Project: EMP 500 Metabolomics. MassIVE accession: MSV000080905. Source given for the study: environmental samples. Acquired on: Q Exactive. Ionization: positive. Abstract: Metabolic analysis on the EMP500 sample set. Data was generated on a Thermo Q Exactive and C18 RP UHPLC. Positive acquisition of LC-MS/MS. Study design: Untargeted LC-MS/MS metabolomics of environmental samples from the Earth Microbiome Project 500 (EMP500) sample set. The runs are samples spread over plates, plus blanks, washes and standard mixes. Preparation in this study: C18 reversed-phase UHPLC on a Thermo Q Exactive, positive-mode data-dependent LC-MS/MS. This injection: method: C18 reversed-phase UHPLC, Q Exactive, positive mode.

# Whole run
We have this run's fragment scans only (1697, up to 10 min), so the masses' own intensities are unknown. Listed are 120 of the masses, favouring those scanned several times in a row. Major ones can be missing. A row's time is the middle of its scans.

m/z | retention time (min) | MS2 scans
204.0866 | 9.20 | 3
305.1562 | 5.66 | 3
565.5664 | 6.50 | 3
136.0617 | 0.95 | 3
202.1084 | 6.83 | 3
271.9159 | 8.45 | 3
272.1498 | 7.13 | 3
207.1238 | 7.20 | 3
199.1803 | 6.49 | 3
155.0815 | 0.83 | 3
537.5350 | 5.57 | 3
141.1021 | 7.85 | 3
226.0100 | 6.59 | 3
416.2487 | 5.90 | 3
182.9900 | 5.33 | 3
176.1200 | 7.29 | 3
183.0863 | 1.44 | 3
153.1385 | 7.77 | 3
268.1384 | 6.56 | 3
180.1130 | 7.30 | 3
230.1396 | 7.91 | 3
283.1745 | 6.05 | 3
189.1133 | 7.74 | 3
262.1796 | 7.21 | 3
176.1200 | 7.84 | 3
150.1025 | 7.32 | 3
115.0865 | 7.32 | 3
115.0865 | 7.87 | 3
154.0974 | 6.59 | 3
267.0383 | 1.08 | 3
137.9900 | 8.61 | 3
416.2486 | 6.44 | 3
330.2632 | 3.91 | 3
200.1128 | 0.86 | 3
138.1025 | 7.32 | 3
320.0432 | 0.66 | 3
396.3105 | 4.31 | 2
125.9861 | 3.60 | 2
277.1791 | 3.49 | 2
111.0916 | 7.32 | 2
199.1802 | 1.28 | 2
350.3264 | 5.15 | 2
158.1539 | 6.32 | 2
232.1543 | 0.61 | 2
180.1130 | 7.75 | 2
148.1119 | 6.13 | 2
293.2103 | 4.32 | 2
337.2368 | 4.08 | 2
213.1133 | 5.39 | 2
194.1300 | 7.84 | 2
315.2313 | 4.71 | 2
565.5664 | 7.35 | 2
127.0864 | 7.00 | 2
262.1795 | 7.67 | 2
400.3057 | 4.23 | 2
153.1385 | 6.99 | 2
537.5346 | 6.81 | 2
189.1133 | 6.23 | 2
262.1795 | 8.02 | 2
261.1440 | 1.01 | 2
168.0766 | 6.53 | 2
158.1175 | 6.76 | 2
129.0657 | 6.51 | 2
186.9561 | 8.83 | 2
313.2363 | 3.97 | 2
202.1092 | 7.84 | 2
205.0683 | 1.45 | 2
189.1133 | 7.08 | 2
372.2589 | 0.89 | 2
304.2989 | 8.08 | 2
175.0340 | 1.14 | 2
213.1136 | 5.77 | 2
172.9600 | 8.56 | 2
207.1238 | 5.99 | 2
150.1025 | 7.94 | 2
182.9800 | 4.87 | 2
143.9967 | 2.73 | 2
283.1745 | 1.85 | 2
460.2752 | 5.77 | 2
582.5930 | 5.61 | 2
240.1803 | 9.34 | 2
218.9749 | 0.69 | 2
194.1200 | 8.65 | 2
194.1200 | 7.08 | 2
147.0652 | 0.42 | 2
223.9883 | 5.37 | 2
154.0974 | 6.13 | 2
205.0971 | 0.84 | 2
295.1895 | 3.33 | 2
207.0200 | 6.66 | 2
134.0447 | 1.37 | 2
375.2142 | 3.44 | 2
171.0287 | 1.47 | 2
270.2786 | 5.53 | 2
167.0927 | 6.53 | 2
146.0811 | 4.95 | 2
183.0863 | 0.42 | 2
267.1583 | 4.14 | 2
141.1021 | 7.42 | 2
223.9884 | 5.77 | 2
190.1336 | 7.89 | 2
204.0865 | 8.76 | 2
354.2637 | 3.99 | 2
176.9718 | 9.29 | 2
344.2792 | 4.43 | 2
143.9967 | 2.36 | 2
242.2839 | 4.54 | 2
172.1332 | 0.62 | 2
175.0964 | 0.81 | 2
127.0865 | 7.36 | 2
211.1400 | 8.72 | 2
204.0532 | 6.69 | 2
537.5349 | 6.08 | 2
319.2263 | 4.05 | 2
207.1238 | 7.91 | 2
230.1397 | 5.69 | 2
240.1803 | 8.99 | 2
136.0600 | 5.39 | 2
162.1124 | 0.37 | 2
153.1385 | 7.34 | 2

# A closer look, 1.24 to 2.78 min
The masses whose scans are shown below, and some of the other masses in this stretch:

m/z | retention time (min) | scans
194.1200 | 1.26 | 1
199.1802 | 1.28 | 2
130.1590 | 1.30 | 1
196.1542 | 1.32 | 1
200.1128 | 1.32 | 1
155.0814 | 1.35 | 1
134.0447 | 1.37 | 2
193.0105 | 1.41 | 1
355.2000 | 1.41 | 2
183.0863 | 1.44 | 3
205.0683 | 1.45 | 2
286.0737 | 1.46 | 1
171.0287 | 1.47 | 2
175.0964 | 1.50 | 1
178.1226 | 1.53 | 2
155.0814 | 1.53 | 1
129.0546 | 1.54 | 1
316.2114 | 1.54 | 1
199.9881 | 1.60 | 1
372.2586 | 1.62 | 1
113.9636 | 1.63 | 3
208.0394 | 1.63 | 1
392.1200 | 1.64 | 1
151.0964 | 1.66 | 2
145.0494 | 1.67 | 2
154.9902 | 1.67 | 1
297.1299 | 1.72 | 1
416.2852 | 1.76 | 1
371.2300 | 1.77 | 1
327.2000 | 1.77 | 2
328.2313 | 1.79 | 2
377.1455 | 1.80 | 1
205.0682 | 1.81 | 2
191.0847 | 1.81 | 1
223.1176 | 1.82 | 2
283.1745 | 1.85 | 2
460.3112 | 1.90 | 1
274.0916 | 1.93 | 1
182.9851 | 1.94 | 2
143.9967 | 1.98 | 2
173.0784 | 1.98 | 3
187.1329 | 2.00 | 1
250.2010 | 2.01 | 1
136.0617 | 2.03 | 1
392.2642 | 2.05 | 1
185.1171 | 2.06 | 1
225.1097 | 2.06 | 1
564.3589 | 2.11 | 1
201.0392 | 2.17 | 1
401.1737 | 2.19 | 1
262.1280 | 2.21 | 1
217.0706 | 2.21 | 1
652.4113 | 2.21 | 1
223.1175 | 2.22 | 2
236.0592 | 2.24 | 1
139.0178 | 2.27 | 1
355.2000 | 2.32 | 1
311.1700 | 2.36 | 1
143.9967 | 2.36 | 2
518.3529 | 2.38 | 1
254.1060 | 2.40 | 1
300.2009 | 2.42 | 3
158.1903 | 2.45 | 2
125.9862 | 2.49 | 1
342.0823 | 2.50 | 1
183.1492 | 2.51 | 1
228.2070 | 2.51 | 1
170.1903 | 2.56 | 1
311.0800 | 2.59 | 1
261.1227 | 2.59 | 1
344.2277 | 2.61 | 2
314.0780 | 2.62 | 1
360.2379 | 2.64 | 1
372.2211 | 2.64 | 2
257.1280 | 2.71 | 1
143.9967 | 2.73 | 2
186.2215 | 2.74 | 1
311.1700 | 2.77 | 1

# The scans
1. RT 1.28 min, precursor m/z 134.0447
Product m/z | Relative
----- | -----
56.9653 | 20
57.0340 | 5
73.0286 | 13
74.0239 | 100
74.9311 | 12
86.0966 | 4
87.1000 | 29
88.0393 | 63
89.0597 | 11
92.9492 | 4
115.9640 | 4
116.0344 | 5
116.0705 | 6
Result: [M+H]+ of C4H7NO4, probably Aspartic acid, NC(CC(=O)O)C(=O)O. (p = 0.73). Likely class: Carboxylic acids and derivatives.
Peak assignments: 57.0340 C3H5O+ loss of CH3NO3; 73.0286 C3H5O2+ loss of CH3NO2; 74.0239 C2H4NO2+ loss of C2H4O2; 88.0393 C3H6NO2+ loss of CH2O2; 116.0344 C4H6NO3+ loss of H2O
Structure candidates for C4H7NO4 [M+H]+, most likely first: Aspartic acid, NC(CC(=O)O)C(=O)O (0.73); other (0.27)

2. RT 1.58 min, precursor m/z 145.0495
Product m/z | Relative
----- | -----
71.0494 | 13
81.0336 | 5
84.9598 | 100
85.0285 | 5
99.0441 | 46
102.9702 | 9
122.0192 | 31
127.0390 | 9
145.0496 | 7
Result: Best ion formula, uncertain: C6H9O4+. Some main peaks are unassigned, so the spectrum may be mixed.

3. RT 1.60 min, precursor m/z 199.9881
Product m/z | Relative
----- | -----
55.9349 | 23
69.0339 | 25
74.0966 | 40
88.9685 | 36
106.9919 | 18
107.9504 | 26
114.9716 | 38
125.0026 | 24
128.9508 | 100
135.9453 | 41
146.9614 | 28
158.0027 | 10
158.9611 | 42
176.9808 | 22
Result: Probably not a sample metabolite as such: iron adduct ion, FeC4H13O3Cl+. (p = 0.94)

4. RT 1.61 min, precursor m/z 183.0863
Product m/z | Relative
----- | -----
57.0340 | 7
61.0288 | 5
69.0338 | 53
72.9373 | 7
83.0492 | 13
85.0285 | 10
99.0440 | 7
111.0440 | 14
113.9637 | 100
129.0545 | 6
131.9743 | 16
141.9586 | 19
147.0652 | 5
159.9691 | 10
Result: Ion C6H15O6+, likely [M+H]+ of C6H14O6; structure open. Some main peaks are unassigned, so the spectrum may be mixed.

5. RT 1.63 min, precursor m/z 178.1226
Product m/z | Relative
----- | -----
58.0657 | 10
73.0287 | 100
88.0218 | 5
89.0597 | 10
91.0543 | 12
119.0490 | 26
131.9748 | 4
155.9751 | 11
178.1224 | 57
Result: The ion is C11H16NO+. Some main peaks are unassigned, so the spectrum may be mixed.

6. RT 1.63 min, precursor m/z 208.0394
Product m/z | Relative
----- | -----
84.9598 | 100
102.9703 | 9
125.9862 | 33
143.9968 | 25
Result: Likely inorganic or metal-containing ion. (p = 0.80)

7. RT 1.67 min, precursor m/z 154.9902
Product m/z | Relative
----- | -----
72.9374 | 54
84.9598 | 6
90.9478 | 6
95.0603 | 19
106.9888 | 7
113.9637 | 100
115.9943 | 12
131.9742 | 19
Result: Likely inorganic or metal-containing ion. (p = 0.80)

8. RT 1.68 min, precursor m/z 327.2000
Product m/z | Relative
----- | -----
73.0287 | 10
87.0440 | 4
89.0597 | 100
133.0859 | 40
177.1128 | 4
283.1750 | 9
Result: [M+H]+ of C14H30O8, probably heptaethylene glycol, OCCOCCOCCOCCOCCOCCOCCO. (p = 0.74). Likely class: Organooxygen compounds.
Peak assignments: 73.0287 C3H5O2+; 87.0440 C4H7O2+; 89.0597 C4H9O2+; 133.0859 C6H13O3+; 177.1128 C8H17O4+; 283.1750 C12H27O7+ loss of C2H4O
Structure candidates for C14H30O8 [M+H]+, most likely first: heptaethylene glycol, OCCOCCOCCOCCOCCOCCOCCO (0.74); other (0.26)

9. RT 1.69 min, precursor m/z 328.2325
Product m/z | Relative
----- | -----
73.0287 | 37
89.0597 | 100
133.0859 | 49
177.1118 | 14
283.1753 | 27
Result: Tentatively CCOCCOCCOCCOCCOCCOCCO (C14H30O7, [M+NH4]+). (p = 0.60). Likely class: Organooxygen compounds.
Peak assignments: 73.0287 C3H5O2+; 89.0597 C4H9O2+; 133.0859 C6H13O3+; 177.1118 C8H17O4+; 283.1753 C12H27O7+ loss of C2H7N
Structure candidates for C14H30O7 [M+NH4]+, most likely first: CCOCCOCCOCCOCCOCCOCCO (0.60); other (0.40)

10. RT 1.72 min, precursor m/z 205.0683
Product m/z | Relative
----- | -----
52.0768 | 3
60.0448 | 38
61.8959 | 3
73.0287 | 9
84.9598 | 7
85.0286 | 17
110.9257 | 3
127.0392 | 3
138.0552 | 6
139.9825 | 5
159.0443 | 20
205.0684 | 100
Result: Best ion formula, uncertain: C6H14NaO6+. This scan alone may not settle the call.

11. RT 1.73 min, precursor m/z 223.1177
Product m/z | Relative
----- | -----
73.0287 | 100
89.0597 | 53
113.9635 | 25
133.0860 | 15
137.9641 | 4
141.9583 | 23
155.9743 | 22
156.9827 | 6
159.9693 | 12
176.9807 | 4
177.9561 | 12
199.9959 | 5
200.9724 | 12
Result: Tentatively 2-[2-[2-(2-hydroxyethoxy)ethoxy]ethoxy]ethyl formate, O=COCCOCCOCCOCCO (C9H18O6, [M+H]+). (p = 0.51). Likely class: Carboxylic acids and derivatives.
Peak assignments: 73.0287 C3H5O2+; 89.0597 C4H9O2+; 133.0860 C6H13O3+ loss of C3H6O3
Structure candidates for C9H18O6 [M+H]+, most likely first: 2-[2-[2-(2-hydroxyethoxy)ethoxy]ethoxy]ethyl formate, O=COCCOCCOCCOCCO (0.51); other (0.49)

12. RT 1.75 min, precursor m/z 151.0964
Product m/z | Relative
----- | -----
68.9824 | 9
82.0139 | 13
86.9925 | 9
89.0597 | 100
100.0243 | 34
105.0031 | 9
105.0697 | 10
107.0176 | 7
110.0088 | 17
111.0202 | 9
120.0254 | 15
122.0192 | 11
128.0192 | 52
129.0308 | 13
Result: Ion C6H15O4+, likely [M+H]+ of C6H14O4; structure open. Some main peaks are unassigned, so the spectrum may be mixed.

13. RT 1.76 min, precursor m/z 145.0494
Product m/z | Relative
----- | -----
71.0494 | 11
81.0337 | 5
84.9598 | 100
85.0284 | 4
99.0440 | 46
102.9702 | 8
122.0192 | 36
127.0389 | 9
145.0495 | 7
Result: Best ion formula, uncertain: C6H9O4+. Some main peaks are unassigned, so the spectrum may be mixed.

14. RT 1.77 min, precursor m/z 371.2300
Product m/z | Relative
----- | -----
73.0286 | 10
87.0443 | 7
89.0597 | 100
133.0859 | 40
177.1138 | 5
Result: [M+H]+ of C16H34O9, probably Octaethylene glycol, OCCOCCOCCOCCOCCOCCOCCOCCO. (p = 0.73). Likely class: Organooxygen compounds.
Peak assignments: 73.0286 C3H5O2+; 87.0443 C4H7O2+; 89.0597 C4H9O2+; 133.0859 C6H13O3+
Structure candidates for C16H34O9 [M+H]+, most likely first: Octaethylene glycol, OCCOCCOCCOCCOCCOCCOCCOCCO (0.73); other (0.27)

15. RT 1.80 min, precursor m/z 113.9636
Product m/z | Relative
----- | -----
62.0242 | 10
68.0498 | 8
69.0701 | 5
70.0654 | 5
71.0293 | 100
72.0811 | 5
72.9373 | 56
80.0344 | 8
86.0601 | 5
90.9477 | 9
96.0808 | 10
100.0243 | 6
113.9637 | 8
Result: Probably not a sample metabolite as such: iron adduct ion, FeC2H4NO+. This scan alone may not settle the call. (p = 0.95)

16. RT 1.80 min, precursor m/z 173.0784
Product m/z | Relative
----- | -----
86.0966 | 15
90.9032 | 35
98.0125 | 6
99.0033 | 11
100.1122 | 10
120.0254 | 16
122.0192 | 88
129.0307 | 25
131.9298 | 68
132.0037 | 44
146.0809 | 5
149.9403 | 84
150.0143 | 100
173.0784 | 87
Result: No confident formula. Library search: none.

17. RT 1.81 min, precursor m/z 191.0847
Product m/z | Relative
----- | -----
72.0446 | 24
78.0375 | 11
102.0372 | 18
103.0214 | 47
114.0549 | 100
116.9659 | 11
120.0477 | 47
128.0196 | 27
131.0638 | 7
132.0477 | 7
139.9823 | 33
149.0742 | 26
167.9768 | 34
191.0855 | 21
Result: Ion C7H15N2O2S+, likely [M+H]+ of C7H14N2O2S; structure open. (p = 0.81). Likely class: Carboxylic acids and derivatives.
Peak assignments: 72.0446 C3H6NO+; 78.0375 C2H8NS+; 102.0372 C4H8NS+ loss of C3H7NO2; 103.0214 C4H7OS+ loss of C3H8N2O; 114.0549 C5H8NO2+ loss of C2H7NS; 120.0477 C4H10NOS+ loss of C3H5NO; 131.0638 C5H11N2S+ loss of C2H4O2; 132.0477 C5H10NOS+ loss of C2H5NO; 149.0742 C5H13N2OS+ loss of C2H2O; 191.0855 C7H15N2O2S+ (precursor)
Structure candidates for C7H14N2O2S [M+H]+, most likely first: S-[2-(3-aminopropanoylamino)ethyl] ethanethioate, CC(=O)SCCNC(=O)CCN (0.18); CC(=O)NCCC(=O)SCCN (in silico) (0.03); other (0.79)

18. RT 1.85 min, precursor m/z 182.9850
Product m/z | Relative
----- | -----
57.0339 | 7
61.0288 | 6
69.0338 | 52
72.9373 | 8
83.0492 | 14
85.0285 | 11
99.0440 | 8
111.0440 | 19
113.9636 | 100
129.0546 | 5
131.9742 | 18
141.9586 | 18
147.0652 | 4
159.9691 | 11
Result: Probably not a sample metabolite as such: iron adduct ion, FeC5H7N2O2+. This scan alone may not settle the call. (p = 0.92)

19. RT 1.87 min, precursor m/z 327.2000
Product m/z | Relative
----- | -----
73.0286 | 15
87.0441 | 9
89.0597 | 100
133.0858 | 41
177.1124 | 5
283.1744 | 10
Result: [M+H]+ of C14H30O8, probably heptaethylene glycol, OCCOCCOCCOCCOCCOCCOCCO. (p = 0.74). Likely class: Organooxygen compounds.
Peak assignments: 73.0286 C3H5O2+; 87.0441 C4H7O2+; 89.0597 C4H9O2+; 133.0858 C6H13O3+; 177.1124 C8H17O4+; 283.1744 C12H27O7+ loss of C2H4O
Structure candidates for C14H30O8 [M+H]+, most likely first: heptaethylene glycol, OCCOCCOCCOCCOCCOCCOCCO (0.74); other (0.26)

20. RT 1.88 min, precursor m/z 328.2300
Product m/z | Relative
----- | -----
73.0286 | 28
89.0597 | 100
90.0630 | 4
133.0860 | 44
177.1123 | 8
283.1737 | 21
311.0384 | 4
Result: Tentatively CCOCCOCCOCCOCCOCCOCCO (C14H30O7, [M+NH4]+). (p = 0.60). Likely class: Organooxygen compounds.
Peak assignments: 73.0286 C3H5O2+; 89.0597 C4H9O2+; 133.0860 C6H13O3+; 177.1123 C8H17O4+; 283.1737 C12H27O7+ loss of C2H7N
Structure candidates for C14H30O7 [M+NH4]+, most likely first: CCOCCOCCOCCOCCOCCOCCO (0.60); other (0.40)

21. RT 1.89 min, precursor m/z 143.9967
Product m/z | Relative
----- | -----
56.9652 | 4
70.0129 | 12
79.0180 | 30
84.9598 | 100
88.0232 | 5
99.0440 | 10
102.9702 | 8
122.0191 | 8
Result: Likely inorganic or metal-containing ion. This scan alone may not settle the call. (p = 0.78)

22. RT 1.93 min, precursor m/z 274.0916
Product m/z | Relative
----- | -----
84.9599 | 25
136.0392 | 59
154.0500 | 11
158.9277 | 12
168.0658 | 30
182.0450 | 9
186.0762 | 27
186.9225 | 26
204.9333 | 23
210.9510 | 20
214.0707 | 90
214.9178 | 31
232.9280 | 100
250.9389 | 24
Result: The ion is C11H16NO7+. Some main peaks are unassigned, so the spectrum may be mixed.

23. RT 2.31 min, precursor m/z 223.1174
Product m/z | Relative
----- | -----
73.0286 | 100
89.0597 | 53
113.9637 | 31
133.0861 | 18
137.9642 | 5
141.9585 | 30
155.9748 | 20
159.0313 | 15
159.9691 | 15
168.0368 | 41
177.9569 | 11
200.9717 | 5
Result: Ion C9H19O6+, likely [M+H]+ of C9H18O6; structure open. (p = 0.92). Likely class: Carboxylic acids and derivatives.
Peak assignments: 73.0286 C3H5O2+; 89.0597 C4H9O2+; 133.0861 C6H13O3+ loss of C3H6O3
Structure candidates for C9H18O6 [M+H]+, most likely first: 2-[2-[2-(2-hydroxyethoxy)ethoxy]ethoxy]ethyl formate, O=COCCOCCOCCOCCO (0.62); other (0.38)

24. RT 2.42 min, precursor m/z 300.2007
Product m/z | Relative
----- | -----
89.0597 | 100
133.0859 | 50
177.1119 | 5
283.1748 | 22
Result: Hexaethylene glycol, OCCOCCOCCOCCOCCOCCO; C12H26O7, [M+NH4]+. No standard was run. (p = 0.93). Likely class: Organooxygen compounds.
Peak assignments: 89.0597 C4H9O2+; 133.0859 C6H13O3+; 283.1748 C12H27O7+ loss of NH3
Structure candidates for C12H26O7 [M+NH4]+, most likely first: Hexaethylene glycol, OCCOCCOCCOCCOCCOCCO (0.93); other (0.07)

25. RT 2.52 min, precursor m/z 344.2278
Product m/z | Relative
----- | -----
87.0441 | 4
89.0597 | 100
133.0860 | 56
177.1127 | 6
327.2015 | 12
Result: heptaethylene glycol, OCCOCCOCCOCCOCCOCCOCCO; C14H30O8, [M+NH4]+. No standard was run. (p = 0.96). Likely class: Organooxygen compounds.
Peak assignments: 87.0441 C4H7O2+; 89.0597 C4H9O2+; 133.0860 C6H13O3+; 177.1127 C8H17O4+; 327.2015 C14H31O8+ loss of NH3
Structure candidates for C14H30O8 [M+NH4]+, most likely first: heptaethylene glycol, OCCOCCOCCOCCOCCOCCOCCO (0.96); other (0.04)

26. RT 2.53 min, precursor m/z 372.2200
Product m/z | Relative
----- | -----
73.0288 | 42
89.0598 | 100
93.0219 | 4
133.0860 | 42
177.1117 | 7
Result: Ion C15H34NO9+, likely [M+NH4]+ of C15H30O9; structure open. (p = 0.97). Likely class: Carboxylic acids and derivatives.
Peak assignments: 73.0288 C3H5O2+; 89.0598 C4H9O2+; 133.0860 C6H13O3+; 177.1117 C8H17O4+
Structure candidates for C15H30O9 [M+NH4]+, most likely first: O=COCCOCCOCCOCCOCCOCCOCCO (in silico) (0.22); O=C(O)CCOCCOCCOCCOCCOCCOCCO (0.05); other (0.73)

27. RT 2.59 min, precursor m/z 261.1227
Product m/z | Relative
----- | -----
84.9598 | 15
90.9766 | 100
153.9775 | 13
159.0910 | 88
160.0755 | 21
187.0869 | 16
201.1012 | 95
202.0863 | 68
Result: Losses from the precursor: C2H4O2 to 201.1012. By mass alone: 159.0910 C10H11N2+. Commonly read as 159.0910 (tryptophan immonium), though other structures fit. No confident formula. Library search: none.

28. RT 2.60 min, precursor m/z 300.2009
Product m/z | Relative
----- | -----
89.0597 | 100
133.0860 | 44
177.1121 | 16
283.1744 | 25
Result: Hexaethylene glycol, OCCOCCOCCOCCOCCOCCO; C12H26O7, [M+NH4]+. No standard was run. (p = 0.94). Likely class: Organooxygen compounds.
Peak assignments: 89.0597 C4H9O2+; 133.0860 C6H13O3+; 283.1744 C12H27O7+ loss of NH3
Structure candidates for C12H26O7 [M+NH4]+, most likely first: Hexaethylene glycol, OCCOCCOCCOCCOCCOCCO (0.94); other (0.06)

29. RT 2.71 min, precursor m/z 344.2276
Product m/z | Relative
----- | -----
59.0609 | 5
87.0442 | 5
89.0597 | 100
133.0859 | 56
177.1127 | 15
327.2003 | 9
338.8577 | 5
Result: heptaethylene glycol, OCCOCCOCCOCCOCCOCCOCCO; C14H30O8, [M+NH4]+. No standard was run. (p = 0.94). Likely class: Organooxygen compounds.
Peak assignments: 87.0442 C4H7O2+; 89.0597 C4H9O2+; 133.0859 C6H13O3+; 177.1127 C8H17O4+; 327.2003 C14H31O8+ loss of NH3
Structure candidates for C14H30O8 [M+NH4]+, most likely first: heptaethylene glycol, OCCOCCOCCOCCOCCOCCOCCO (0.94); other (0.06)

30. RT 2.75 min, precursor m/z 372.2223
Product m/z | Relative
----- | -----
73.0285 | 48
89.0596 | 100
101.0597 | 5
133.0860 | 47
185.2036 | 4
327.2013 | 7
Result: Ion C15H34NO9+, likely [M+NH4]+ of C15H30O9; structure open. (p = 0.98). Likely class: Carboxylic acids and derivatives.
Peak assignments: 73.0285 C3H5O2+; 89.0596 C4H9O2+; 101.0597 C5H9O2+; 133.0860 C6H13O3+; 327.2013 C14H31O8+ loss of CH3NO
Structure candidates for C15H30O9 [M+NH4]+, most likely first: O=COCCOCCOCCOCCOCCOCCOCCO (in silico) (0.22); O=C(O)CCOCCOCCOCCOCCOCCOCCO (0.05); other (0.73)

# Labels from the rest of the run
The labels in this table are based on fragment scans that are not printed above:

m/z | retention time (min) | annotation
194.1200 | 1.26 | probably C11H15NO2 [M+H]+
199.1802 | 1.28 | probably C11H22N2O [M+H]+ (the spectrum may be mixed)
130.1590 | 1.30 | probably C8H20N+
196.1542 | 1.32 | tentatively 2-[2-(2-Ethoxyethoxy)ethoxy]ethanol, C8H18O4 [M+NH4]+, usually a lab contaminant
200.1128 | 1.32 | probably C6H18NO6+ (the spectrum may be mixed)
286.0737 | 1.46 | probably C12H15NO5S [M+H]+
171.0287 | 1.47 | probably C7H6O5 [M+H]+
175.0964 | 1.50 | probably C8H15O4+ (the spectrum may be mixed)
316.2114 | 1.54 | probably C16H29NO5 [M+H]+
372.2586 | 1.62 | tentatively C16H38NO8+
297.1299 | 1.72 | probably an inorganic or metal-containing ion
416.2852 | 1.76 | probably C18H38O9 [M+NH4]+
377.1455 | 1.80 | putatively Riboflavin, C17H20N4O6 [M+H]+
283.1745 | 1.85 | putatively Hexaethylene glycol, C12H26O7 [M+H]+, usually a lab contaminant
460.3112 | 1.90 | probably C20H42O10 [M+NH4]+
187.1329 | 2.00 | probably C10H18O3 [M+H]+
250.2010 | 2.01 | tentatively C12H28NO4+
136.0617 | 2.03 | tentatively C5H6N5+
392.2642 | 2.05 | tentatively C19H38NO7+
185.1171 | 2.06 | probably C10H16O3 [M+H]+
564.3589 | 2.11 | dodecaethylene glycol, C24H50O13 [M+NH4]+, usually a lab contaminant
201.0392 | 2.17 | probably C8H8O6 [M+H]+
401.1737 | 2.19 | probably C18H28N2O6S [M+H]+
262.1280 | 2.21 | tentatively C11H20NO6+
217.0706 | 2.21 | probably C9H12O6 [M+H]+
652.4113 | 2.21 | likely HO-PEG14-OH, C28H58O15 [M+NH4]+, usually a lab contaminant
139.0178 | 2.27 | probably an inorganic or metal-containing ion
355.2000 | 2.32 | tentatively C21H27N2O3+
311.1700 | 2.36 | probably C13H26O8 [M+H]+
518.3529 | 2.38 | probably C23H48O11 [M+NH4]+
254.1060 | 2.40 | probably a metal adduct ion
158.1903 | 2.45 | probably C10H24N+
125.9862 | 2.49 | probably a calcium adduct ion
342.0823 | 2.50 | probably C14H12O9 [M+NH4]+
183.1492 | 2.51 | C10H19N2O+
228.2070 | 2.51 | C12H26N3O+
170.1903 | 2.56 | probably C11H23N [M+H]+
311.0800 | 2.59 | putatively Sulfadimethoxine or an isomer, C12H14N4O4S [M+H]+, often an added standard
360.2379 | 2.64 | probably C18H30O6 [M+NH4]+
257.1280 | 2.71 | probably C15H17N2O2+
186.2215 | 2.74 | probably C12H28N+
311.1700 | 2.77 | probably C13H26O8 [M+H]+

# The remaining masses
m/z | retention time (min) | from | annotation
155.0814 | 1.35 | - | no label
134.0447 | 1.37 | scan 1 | likely Aspartic acid, C4H7NO4 [M+H]+
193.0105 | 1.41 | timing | probably [M+Na]+ of the molecule that gives 171.0287 (C7H6O5)
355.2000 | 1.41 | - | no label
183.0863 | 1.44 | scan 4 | probably C6H14O6 [M+H]+ (the spectrum may be mixed)
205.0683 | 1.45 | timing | probably [M+Na]+ of the molecule that gives 183.0863 (C6H14O6)
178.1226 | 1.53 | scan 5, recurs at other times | probably C11H16NO+ (the spectrum may be mixed) (perhaps background, or a peak's tail)
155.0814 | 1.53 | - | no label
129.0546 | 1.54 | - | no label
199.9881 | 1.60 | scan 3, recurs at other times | probably an iron adduct ion (perhaps background, or a peak's tail)
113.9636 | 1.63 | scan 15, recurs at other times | probably an iron adduct ion (perhaps background, or a peak's tail)
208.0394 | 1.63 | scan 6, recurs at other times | probably an inorganic or metal-containing ion (perhaps background, or a peak's tail)
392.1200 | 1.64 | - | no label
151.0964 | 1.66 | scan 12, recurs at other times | probably C6H14O4 [M+H]+ (the spectrum may be mixed) (perhaps background, or a peak's tail)
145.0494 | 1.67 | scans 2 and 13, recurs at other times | tentatively C6H9O4+ (the spectrum may be mixed) (perhaps background, or a peak's tail)
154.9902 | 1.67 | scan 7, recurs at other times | probably an inorganic or metal-containing ion (perhaps background, or a peak's tail)
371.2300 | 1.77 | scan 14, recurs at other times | likely Octaethylene glycol, C16H34O9 [M+H]+, usually a lab contaminant (perhaps background, or a peak's tail)
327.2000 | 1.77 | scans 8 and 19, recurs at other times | likely heptaethylene glycol, C14H30O8 [M+H]+, usually a lab contaminant (perhaps background, or a peak's tail)
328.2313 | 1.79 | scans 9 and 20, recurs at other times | tentatively CCOCCOCCOCCOCCOCCOCCO, C14H30O7 [M+NH4]+, usually a lab contaminant (perhaps background, or a peak's tail)
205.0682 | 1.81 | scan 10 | tentatively C6H14NaO6+
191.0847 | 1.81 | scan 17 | probably C7H14N2O2S [M+H]+
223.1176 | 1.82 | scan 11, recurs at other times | tentatively 2-[2-[2-(2-hydroxyethoxy)ethoxy]ethoxy]ethyl formate, C9H18O6 [M+H]+, usually a lab contaminant (perhaps background, or a peak's tail)
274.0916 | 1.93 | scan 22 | probably C11H16NO7+ (the spectrum may be mixed)
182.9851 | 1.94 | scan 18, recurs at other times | probably an iron adduct ion (perhaps background, or a peak's tail)
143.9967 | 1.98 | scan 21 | probably an inorganic or metal-containing ion
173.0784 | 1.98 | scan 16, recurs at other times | no label (perhaps background, or a peak's tail)
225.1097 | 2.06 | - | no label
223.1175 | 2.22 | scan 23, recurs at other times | probably C9H18O6 [M+H]+ (perhaps background, or a peak's tail)
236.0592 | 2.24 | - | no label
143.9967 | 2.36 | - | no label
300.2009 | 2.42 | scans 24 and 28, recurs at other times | Hexaethylene glycol, C12H26O7 [M+NH4]+, usually a lab contaminant (perhaps background, or a peak's tail)
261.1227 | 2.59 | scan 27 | no label
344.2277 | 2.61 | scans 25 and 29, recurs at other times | heptaethylene glycol, C14H30O8 [M+NH4]+, usually a lab contaminant (perhaps background, or a peak's tail)
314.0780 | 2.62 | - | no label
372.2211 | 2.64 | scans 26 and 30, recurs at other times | probably C15H30O9 [M+NH4]+ (perhaps background, or a peak's tail)
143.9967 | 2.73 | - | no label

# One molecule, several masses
- At 1.44 min, 2 masses probably come from one molecule, C6H14O6: 183.0863 [M+H]+ and 205.0683 [M+Na]+.
- At 1.47 min, 2 masses probably come from one molecule, C7H6O5: 171.0287 [M+H]+ and 193.0105 [M+Na]+.